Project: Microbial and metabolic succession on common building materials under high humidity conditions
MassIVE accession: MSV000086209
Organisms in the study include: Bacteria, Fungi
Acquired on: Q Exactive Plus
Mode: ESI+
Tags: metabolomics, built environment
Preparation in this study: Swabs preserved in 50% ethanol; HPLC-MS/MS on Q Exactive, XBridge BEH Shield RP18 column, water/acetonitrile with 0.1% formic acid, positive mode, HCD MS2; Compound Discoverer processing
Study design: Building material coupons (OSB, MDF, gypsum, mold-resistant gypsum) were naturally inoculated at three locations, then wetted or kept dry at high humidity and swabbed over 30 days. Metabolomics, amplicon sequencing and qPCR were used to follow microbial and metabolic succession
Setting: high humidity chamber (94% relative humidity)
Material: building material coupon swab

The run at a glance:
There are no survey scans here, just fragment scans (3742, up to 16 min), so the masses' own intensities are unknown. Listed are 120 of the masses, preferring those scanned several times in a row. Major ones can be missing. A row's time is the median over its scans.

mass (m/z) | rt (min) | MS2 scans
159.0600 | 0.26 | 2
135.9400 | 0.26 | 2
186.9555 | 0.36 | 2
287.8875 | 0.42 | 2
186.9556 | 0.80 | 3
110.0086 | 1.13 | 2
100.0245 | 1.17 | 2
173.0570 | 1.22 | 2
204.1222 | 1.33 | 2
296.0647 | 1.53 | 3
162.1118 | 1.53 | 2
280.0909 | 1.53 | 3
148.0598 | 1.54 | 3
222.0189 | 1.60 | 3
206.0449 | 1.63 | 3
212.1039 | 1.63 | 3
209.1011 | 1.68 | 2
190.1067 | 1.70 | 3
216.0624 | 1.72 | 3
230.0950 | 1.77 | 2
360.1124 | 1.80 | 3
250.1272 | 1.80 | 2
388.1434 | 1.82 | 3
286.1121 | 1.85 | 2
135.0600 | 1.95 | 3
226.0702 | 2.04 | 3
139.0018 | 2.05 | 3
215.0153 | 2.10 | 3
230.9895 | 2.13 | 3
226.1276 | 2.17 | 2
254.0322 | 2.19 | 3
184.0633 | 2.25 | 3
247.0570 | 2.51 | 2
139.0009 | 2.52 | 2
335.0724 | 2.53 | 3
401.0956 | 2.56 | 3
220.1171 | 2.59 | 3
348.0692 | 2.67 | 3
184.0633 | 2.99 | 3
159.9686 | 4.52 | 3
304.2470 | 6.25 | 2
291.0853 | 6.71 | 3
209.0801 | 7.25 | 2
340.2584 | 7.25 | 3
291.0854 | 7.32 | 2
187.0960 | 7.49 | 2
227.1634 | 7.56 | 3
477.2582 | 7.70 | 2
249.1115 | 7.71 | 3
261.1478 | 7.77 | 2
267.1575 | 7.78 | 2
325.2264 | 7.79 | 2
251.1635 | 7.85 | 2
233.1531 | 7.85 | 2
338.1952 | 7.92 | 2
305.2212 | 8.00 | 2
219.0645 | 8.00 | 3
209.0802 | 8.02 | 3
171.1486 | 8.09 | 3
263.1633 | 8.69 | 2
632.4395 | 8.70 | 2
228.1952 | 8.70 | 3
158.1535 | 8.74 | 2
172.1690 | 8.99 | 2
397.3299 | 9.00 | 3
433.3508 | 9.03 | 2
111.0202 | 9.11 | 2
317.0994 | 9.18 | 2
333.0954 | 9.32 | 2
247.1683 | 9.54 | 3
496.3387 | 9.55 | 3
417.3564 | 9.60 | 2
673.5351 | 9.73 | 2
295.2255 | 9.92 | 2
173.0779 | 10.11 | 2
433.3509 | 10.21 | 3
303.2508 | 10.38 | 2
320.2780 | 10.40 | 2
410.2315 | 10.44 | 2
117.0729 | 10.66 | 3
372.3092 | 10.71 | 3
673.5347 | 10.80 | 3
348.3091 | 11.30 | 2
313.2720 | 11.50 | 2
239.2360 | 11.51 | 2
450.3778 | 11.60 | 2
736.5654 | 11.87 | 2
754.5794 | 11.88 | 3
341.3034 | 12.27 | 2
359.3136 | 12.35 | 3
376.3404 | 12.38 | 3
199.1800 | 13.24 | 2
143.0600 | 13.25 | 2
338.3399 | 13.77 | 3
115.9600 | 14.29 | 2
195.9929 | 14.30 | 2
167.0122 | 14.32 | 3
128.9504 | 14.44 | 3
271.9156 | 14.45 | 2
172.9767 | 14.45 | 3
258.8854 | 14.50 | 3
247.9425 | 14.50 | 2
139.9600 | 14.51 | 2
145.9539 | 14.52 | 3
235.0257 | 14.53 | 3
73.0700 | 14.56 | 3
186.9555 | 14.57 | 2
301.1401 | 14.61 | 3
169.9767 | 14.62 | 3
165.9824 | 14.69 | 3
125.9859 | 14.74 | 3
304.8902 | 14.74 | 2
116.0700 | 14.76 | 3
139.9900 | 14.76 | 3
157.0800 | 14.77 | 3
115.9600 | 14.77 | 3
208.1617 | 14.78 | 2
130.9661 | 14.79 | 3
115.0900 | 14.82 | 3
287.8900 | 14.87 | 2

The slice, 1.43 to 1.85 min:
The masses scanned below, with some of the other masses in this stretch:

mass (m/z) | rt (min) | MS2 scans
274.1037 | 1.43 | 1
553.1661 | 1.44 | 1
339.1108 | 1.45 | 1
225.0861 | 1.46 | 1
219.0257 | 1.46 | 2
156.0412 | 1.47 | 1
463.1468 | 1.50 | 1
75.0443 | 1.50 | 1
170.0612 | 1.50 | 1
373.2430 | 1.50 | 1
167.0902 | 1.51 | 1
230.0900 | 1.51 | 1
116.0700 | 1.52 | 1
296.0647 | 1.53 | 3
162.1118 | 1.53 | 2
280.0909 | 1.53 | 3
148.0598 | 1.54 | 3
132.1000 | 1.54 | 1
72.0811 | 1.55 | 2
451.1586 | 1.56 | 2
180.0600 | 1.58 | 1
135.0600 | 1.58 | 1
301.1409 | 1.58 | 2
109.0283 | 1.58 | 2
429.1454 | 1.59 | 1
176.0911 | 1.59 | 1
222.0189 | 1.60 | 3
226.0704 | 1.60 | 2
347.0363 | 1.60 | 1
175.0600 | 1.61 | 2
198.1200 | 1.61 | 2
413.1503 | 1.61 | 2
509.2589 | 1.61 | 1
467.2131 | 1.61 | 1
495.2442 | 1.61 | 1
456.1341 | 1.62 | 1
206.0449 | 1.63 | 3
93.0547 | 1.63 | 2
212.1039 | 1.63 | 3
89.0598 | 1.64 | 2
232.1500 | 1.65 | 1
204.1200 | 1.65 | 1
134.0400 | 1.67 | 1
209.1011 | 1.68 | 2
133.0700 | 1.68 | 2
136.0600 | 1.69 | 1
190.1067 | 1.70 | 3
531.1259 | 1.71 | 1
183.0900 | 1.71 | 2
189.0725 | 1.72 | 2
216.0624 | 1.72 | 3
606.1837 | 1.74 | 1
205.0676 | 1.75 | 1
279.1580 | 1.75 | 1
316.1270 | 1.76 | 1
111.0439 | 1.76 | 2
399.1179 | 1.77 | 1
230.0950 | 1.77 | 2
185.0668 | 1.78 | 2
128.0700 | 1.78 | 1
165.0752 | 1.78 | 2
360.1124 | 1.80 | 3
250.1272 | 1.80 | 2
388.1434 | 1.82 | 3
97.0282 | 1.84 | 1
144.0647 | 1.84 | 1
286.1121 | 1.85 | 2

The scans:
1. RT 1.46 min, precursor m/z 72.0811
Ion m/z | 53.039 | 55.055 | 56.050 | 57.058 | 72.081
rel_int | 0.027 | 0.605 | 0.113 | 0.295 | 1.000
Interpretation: Likely formula C4H9N ([M+H]+, ion C4H10N+).
Peak assignments: 55.055 C4H7+ | 56.050 C3H6N+ | 72.081 precursor
Chance of each structure: Pyrrolidine, C1CCNC1 as [M+H]+: 0.42 | 1-amino-2-methylpropan-2-ol, CC(C)(O)CN as [M+H-H2O]+: 0.05 | not listed: 0.53

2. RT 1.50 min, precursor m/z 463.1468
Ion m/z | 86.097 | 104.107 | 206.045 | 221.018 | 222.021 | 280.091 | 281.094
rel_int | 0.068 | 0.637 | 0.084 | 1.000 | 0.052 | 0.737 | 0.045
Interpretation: Low-mass fragments fit 104.107 C5H14NO+, 86.097 C5H12N+. No formula scored well. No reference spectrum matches.

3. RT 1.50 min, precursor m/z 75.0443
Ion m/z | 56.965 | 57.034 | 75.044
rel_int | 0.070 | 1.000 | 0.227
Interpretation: Likely formula C3H6O2 ([M+H]+, ion C3H7O2+).
Peak assignments: 57.034 C3H5O+ | 75.044 precursor
Chance of each structure: propionate, CCC(=O)O as [M+H]+: 0.30 | Reuterin, O=CCCO as [M+H]+: 0.13 | Hydroxyacetone, CC(=O)CO as [M+H]+: 0.11 | Glycerol, OCC(O)CO as [M+H-H2O]+: 0.05 | not listed: 0.41

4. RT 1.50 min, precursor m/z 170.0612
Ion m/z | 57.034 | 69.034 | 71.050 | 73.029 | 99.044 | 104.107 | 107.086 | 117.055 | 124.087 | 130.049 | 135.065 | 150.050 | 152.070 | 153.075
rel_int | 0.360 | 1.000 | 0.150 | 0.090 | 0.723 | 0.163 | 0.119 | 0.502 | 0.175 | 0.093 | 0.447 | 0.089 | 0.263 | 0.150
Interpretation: Low-mass fragments fit 124.087 C6H10N3+, 107.086 C8H11+. No formula scored well. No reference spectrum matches.

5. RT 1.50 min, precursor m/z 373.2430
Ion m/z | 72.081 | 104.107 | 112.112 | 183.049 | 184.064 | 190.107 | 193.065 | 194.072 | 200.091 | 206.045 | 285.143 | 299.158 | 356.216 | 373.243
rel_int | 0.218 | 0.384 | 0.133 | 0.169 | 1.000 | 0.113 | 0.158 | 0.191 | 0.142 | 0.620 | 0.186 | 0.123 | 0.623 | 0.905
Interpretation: Tentative composition C17H33N4O5+.
Peak assignments: 72.081 C4H10N+ | 104.107 C5H14NO+ | 112.112 C7H14N+ | 184.064 C11H8N2O+• | 190.107 C8H16NO4+ | 193.065 C14H9O+ | 194.072 C14H10O+• | 200.091 C9H14NO4+ | 285.143 C13H21N2O5+ | 356.216 C17H30N3O5+ | 373.243 precursor

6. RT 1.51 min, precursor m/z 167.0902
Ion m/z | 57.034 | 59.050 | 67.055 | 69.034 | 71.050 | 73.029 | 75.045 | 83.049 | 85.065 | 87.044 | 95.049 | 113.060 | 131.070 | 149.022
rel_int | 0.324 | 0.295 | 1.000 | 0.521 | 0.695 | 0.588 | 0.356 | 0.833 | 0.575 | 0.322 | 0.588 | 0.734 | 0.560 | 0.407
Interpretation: Likely formula C6H14O5 ([M+H]+, ion C6H15O5+).
Peak assignments: 57.034 C3H5O+ | 59.050 C3H7O+ | 67.055 C5H7+ | 69.034 C4H5O+ | 71.050 C4H7O+ | 73.029 C3H5O2+ | 75.045 C3H7O2+ | 83.049 C5H7O+ | 85.065 C5H9O+ | 87.044 C4H7O2+ | 95.049 C6H7O+ | 113.060 C6H9O2+ | 131.070 C6H11O3+
Chance of each structure for C6H14O5 [M+H]+: Fucitol, CC(O)C(O)C(O)C(O)CO: 0.10 | hexane-1,2,3,4,6-pentol, OCCC(O)C(O)C(O)CO: 0.09 | 3-deoxyhexitol, OCC(O)CC(O)C(O)CO: 0.06 | not listed: 0.75

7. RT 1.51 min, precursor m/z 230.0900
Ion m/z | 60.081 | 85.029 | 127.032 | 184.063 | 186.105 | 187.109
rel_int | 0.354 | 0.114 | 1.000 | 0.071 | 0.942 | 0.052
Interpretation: Low-mass fragments fit 85.029 C4H5O2+, 60.081 C3H10N+. No formula scored well. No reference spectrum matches.

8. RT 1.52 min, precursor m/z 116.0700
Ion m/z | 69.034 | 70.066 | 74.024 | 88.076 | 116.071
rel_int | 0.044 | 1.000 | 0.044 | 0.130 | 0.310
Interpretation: The ion is C5H10NO2+. Possibly formed in the source.
Peak assignments: 69.034 C4H5O+ | 70.066 C4H8N+ | 74.024 C2H4NO2+ | 88.076 C4H10NO+ | 116.071 precursor

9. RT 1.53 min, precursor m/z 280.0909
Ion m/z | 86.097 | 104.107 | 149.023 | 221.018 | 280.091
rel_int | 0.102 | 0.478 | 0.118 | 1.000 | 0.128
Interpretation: [M+Na]+ of C8H20NO6P: Glycero-3-phosphocholine, C[N+](C)(C)CCOP(=O)([O-])OCC(O)CO. Likely class: Glycerophospholipids.
Peak assignments: 86.097 C5H12N+ | 104.107 C5H14NO+ choline | 221.018 C5H11NaO6P+ | 280.091 precursor
Chance of each structure for C8H20NO6P [M+Na]+: Glycero-3-phosphocholine, C[N+](C)(C)CCOP(=O)([O-])OCC(O)CO: 0.97 | not listed: 0.03

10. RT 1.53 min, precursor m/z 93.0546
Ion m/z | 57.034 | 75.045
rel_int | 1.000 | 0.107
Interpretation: The ion is C3H9O3+. This ion alone may not settle the call.
Peak assignments: 57.034 C3H5O+ | 75.045 C3H7O2+

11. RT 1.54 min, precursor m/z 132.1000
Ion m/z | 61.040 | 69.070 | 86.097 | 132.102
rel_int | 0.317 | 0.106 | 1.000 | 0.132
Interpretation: Likely formula C6H13NO2 ([M+H]+, ion C6H14NO2+).
Peak assignments: 69.070 C5H9+ | 86.097 C5H12N+ | 132.102 precursor
Chance of each structure for C6H13NO2 [M+H]+: Isoleucine, CCC(C)C(N)C(=O)O: 0.18 | Leucine, CC(C)CC(N)C(=O)O: 0.08 | Norleucine, CCCCC(N)C(=O)O: 0.05 | not listed: 0.69

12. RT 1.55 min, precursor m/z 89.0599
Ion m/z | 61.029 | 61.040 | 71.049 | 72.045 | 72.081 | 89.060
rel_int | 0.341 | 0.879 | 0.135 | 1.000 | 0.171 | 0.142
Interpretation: Tentative composition C4H9O2+. Possibly formed in the source. Much of the strong signal is not assigned to this ion.

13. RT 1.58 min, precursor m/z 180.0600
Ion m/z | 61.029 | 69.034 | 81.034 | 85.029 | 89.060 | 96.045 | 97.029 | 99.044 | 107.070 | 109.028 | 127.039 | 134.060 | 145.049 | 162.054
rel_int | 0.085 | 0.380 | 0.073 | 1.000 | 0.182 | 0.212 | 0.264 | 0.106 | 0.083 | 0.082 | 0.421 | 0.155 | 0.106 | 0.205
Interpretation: No formula scored well. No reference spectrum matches.

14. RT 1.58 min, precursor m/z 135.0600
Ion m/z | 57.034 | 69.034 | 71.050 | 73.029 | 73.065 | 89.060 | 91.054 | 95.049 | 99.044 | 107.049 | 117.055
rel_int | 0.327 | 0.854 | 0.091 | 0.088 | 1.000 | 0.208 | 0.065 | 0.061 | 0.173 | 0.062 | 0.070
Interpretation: Low-mass fragments fit 73.065 C4H9O+, 71.050 C4H7O+, 57.034 C3H5O+. No formula scored well. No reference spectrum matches.

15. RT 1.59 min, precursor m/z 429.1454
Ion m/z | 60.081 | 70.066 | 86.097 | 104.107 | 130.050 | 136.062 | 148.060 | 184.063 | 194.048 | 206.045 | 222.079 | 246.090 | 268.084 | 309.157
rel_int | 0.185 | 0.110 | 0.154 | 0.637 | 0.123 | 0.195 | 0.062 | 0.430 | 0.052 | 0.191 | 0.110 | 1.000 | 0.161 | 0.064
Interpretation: Low-mass fragments fit 130.050 C5H8NO3+, 104.107 C5H14NO+, 86.097 C5H12N+, 70.066 C4H8N+, 60.081 C3H10N+. Candidate ion formulas, none certain: C22H25N2O5S+ 0.25. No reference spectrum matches.

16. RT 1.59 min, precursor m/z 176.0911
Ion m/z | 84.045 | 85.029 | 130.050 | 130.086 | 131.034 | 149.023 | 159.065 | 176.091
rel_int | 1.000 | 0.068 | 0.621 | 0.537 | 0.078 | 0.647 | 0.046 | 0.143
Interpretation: Likely Poly(gamma-ethyl L-glutamate), CCOC(=O)CCC(N)C(=O)O (C7H13NO4, [M+H]+).
Peak assignments: 84.045 C4H6NO+ | 85.029 C4H5O2+ | 130.050 C5H8NO3+ | 130.086 C6H12NO2+ | 131.034 C5H7O4+ | 159.065 C7H11O4+ | 176.091 precursor
Chance of each structure for C7H13NO4 [M+H]+: Poly(gamma-ethyl L-glutamate), CCOC(=O)CCC(N)C(=O)O: 0.75 | not listed: 0.25

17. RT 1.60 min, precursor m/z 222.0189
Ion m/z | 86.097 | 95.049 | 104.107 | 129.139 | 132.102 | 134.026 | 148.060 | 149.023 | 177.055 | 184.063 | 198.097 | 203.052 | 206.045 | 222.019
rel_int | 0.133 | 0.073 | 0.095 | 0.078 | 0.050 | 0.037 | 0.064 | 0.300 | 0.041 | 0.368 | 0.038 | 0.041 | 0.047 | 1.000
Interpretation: Tentative composition C5H13KNO4S+. This spectrum alone may not be enough to confirm it.

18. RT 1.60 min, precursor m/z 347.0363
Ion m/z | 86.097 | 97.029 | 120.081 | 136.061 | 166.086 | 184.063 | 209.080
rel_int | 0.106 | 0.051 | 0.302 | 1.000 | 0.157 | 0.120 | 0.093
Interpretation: Low-mass fragments fit 120.081 C8H10N+, 97.029 C5H5O2+, 86.097 C5H12N+. No formula scored well. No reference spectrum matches.

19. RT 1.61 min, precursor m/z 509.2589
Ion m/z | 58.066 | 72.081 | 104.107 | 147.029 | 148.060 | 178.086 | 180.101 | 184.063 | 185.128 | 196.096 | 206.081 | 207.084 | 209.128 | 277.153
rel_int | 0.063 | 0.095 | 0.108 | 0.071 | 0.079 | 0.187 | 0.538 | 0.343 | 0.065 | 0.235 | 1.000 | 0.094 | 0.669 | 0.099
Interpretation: [M+H]+ of C24H36N4O8; a weak lead is CCC1(C)Oc2cc(ccc2OC)C(O)C(NC)C(=O)NC(C(C)C)C(=O)NC1C(=O)NCC(=O)O or something close to it.
Peak assignments: 58.066 C3H8N+ | 72.081 C4H10N+ | 104.107 C5H14NO+ | 147.029 C5H7O5+ | 148.060 C5H10NO4+ | 178.086 C10H12NO2+ | 180.101 C10H14NO2+ | 184.063 C11H8N2O+• | 185.128 C9H17N2O2+ | 196.096 C10H14NO3+ | 206.081 C11H12NO3+ | 209.128 C11H17N2O2+ | 277.153 C15H21N2O3+
Chance of each structure for C24H36N4O8 [M+H]+: CCC1(C)Oc2cc(ccc2OC)C(O)C(NC)C(=O)NC(C(C)C)C(=O)NC1C(=O)NCC(=O)O: 0.24 | CCC1(C)Oc2cc(ccc2O)C(O)C(N(C)C)C(=O)NC(C(C)C)C(=O)NC1C(=O)NCC(=O)O (in silico): 0.08 | not listed: 0.68

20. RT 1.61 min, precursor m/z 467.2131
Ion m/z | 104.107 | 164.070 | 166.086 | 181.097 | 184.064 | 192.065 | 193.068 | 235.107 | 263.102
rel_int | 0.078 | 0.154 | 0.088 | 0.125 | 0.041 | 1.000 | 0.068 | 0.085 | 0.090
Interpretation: Low-mass fragments fit 104.107 C5H14NO+. Candidate ion formulas, none certain: C21H31N4O8+ 0.13. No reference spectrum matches.

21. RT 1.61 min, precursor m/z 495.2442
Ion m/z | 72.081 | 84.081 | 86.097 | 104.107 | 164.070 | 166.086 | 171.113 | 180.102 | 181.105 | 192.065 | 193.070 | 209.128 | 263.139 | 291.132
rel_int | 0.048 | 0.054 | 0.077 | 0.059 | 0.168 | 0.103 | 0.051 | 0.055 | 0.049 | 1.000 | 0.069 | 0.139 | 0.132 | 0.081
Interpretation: Tentatively Ustiloxin D, CCC1(C)Oc2cc(ccc2O)C(O)C(NC)C(O)=NC(C(C)C)C(O)=NC1C(=O)NCC(=O)O (C23H34N4O8, [M+H]+).
Peak assignments: 72.081 C4H10N+ | 84.081 C5H10N+ | 86.097 C5H12N+ | 104.107 C5H14NO+ | 164.070 C9H10NO2+ | 166.086 C9H12NO2+ | 171.113 C8H15N2O2+ | 180.102 C10H14NO2+ | 192.065 C10H10NO3+ | 209.128 C11H17N2O2+ | 263.139 C14H19N2O3+ | 291.132 C15H19N2O4+
Chance of each structure for C23H34N4O8 [M+H]+: Ustiloxin D, CCC1(C)Oc2cc(ccc2O)C(O)C(NC)C(O)=NC(C(C)C)C(O)=NC1C(=O)NCC(=O)O: 0.68 | not listed: 0.32

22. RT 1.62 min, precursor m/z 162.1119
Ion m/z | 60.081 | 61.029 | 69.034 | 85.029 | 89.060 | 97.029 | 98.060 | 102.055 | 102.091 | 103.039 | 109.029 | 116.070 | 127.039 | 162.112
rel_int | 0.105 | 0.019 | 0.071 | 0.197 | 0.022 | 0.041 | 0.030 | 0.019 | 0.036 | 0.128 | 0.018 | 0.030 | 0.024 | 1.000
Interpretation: The ion is C7H16NO3+.
Peak assignments: 60.081 C3H10N+ | 61.029 C2H5O2+ | 69.034 C4H5O+ | 85.029 C4H5O2+ | 89.060 C4H9O2+ | 98.060 C5H8NO+ | 102.055 C4H8NO2+ | 102.091 C5H12NO+ | 103.039 C4H7O3+ | 116.070 C5H10NO2+ | 162.112 precursor

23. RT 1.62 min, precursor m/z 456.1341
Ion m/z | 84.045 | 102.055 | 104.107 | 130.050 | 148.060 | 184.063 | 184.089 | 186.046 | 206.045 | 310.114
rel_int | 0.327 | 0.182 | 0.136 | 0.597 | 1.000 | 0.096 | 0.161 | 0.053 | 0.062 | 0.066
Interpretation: Tentative composition C16H26NO14+.
Peak assignments: 84.045 C4H6NO+ | 102.055 C4H8NO2+ | 104.107 C5H14NO+ | 130.050 C5H8NO3+ | 148.060 C5H10NO4+ | 206.045 C10H8NO4+ | 310.114 C11H20NO9+

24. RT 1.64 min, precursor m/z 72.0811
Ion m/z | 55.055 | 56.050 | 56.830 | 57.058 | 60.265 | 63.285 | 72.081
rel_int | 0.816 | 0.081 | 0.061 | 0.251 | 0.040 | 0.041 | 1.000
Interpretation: Tentative composition C4H10N+.
Peak assignments: 55.055 C4H7+ | 56.050 C3H6N+ | 72.081 precursor

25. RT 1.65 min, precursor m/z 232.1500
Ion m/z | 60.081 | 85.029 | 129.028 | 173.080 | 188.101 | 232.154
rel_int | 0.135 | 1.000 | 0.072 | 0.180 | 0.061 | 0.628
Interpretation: Low-mass fragments fit 60.081 C3H10N+. No formula scored well. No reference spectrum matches.

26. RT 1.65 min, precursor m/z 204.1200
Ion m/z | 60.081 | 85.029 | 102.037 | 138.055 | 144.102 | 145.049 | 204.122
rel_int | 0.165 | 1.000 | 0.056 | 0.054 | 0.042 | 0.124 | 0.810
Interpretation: The ion is C9H18NO4+.
Peak assignments: 60.081 C3H10N+ | 85.029 C4H5O2+ | 138.055 C7H8NO2+ | 144.102 C7H14NO2+ | 145.049 C6H9O4+ | 204.122 precursor

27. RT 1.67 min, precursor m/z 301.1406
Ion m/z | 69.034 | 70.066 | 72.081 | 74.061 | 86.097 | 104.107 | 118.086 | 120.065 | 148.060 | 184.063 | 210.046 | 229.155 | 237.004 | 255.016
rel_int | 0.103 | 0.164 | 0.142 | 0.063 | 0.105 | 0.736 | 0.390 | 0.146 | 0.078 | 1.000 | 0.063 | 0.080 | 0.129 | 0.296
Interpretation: Low-mass fragments fit 120.065 C4H10NO3+, 118.086 C5H12NO2+, 104.107 C5H14NO+, 86.097 C5H12N+, 74.061 C3H8NO+, 72.081 C4H10N+, 70.066 C4H8N+, 69.034 C4H5O+. No formula scored well. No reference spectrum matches.

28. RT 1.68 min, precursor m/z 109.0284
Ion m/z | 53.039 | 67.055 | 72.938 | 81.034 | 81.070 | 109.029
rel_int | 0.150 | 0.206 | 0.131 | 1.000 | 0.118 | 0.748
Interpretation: The ion is C6H5O2+.
Peak assignments: 53.039 C4H5+ | 81.034 C5H5O+ | 109.029 precursor
Chance of each structure: 5-Hydroxymethyl-2-furancarboxaldehyde, O=Cc1ccc(CO)o1 as [M+H-H2O]+: 0.09 | pyrylium-3-carbaldehyde, O=Cc1ccc[o+]c1 as [M]+: 0.04 | 1,4-benzoquinone, O=C1C=CC(=O)C=C1 as [M+H]+: 0.04 | 4-oxohexa-2,5-dienoic acid, C=CC(=O)C=CC(=O)O as [M+H-H2O]+: 0.04 | not listed: 0.79

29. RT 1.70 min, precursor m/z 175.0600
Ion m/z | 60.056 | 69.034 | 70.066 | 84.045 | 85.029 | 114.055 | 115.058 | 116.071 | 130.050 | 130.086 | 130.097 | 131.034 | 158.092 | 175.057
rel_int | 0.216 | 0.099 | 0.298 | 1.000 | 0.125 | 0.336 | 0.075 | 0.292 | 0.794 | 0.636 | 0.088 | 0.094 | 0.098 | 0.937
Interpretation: Low-mass fragments fit 130.050 C5H8NO3+, 114.055 C5H8NO2+, 85.029 C4H5O2+, 84.045 C4H6NO+, 70.066 C4H8N+, 69.034 C4H5O+. No formula scored well. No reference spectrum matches.

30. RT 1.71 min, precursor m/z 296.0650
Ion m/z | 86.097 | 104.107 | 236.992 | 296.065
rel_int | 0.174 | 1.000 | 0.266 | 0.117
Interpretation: Comes out with scan 9, and together they fit one molecule, C8H20NO6P, as [M+Na]+ there and [M+K]+ here. [M+K]+ of C8H20NO6P: Glycero-3-phosphocholine, C[N+](C)(C)CCOP(=O)([O-])OCC(O)CO.
Peak assignments: 86.097 C5H12N+ | 104.107 C5H14NO+ choline | 236.992 C5H11KO6P+ | 296.065 precursor
Chance of each structure for C8H20NO6P [M+K]+: Glycero-3-phosphocholine, C[N+](C)(C)CCOP(=O)([O-])OCC(O)CO: 0.95 | not listed: 0.05

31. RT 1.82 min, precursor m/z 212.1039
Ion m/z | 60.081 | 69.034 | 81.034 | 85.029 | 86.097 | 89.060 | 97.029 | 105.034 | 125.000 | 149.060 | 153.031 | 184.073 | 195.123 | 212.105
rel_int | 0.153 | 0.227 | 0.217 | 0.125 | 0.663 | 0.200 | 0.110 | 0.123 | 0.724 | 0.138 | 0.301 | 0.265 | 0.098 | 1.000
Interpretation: The ion is C7H19NO4P+.
Peak assignments: 60.081 C3H10N+ | 69.034 C4H5O+ | 81.034 C5H5O+ | 86.097 C5H12N+ | 105.034 C7H5O+ | 125.000 C2H6O4P+ | 153.031 C4H10O4P+ | 184.073 C5H15NO4P+ | 212.105 precursor
Chance of each structure for C7H19NO4P [M]+: 2-[ethoxy(hydroxy)phosphoryl]oxyethyl-trimethylazanium, CCOP(=O)(O)OCC[N+](C)(C)C: 0.32 | not listed: 0.68

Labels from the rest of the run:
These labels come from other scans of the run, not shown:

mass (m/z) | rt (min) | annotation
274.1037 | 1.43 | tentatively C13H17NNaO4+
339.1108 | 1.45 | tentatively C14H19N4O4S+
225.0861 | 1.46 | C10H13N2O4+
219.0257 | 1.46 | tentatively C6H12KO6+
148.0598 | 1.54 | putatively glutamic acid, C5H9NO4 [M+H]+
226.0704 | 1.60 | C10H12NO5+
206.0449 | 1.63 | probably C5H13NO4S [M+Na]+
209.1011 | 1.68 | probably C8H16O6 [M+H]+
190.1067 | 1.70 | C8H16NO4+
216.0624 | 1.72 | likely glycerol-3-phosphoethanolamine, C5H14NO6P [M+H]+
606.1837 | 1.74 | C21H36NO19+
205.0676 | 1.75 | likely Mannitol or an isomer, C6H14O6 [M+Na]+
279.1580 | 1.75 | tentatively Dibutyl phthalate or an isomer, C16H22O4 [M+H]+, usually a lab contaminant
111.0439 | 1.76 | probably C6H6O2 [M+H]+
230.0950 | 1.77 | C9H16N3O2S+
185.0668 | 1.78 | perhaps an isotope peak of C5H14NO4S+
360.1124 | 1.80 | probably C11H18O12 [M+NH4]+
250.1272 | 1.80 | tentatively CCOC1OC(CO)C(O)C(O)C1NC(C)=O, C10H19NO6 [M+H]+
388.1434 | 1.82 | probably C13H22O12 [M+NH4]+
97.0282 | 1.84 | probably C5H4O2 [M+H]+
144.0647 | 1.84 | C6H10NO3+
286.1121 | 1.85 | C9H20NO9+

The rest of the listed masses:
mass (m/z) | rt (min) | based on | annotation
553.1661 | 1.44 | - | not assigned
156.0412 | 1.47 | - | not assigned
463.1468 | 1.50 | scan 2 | not assigned
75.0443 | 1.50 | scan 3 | probably C3H6O2 [M+H]+
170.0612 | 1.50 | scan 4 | not assigned
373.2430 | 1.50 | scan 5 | tentatively C17H33N4O5+
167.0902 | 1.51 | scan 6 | probably C6H14O5 [M+H]+
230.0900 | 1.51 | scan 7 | not assigned
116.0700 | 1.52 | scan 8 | C5H10NO2+
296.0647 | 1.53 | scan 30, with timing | probably [M+K]+ of the molecule that gives 280.0909 (Glycero-3-phosphocholine)
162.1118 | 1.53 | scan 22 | C7H16NO3+
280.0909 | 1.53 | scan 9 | Glycero-3-phosphocholine, C8H20NO6P [M+Na]+
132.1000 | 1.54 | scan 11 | probably C6H13NO2 [M+H]+
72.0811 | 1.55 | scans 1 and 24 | probably C4H9N [M+H]+
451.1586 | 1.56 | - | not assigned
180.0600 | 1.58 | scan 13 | not assigned
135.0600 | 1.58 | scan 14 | not assigned
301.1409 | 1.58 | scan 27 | not assigned
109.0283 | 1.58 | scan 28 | C6H5O2+
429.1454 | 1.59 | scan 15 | not assigned
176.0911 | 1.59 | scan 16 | likely Poly(gamma-ethyl L-glutamate), C7H13NO4 [M+H]+
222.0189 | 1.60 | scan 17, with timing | probably [M+K]+ of the molecule that gives 206.0449 (C5H13NO4S)
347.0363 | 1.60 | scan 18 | not assigned
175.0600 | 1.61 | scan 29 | not assigned
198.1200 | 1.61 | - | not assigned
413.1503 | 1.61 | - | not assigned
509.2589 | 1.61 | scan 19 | tentatively CCC1(C)Oc2cc(ccc2OC)C(O)C(NC)C(=O)NC(C(C)C)C(=O)NC1C(=O)NCC(=O)O or an isomer, C24H36N4O8 [M+H]+
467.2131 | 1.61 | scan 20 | not assigned
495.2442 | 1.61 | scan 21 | tentatively Ustiloxin D, C23H34N4O8 [M+H]+
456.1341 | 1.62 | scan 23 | tentatively C16H26NO14+
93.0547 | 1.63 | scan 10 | probably C3H9O3+
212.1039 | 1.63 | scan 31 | C7H19NO4P+
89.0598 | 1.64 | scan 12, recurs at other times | tentatively C4H9O2+ (the spectrum may be mixed) (perhaps background, or a peak's tail)
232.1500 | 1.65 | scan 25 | not assigned
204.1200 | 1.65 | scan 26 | C9H18NO4+
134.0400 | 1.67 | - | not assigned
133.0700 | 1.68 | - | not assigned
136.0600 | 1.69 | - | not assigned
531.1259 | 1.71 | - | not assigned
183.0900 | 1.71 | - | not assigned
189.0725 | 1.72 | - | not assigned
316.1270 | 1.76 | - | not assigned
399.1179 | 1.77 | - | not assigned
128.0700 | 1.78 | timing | probably [M+NH4]+ of the molecule that gives 111.0439 (C6H6O2)
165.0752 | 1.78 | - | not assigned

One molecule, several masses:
- At 1.53 min, 2 masses probably come from one molecule, Glycero-3-phosphocholine (C8H20NO6P): 280.0909 [M+Na]+ and 296.0647 [M+K]+.
- At 1.63 min, 2 masses probably come from one molecule, C5H13NO4S: 206.0449 [M+Na]+ and 222.0189 [M+K]+.
- At 1.76 min, 2 masses probably come from one molecule, C6H6O2: 111.0439 [M+H]+ and 128.0700 [M+NH4]+.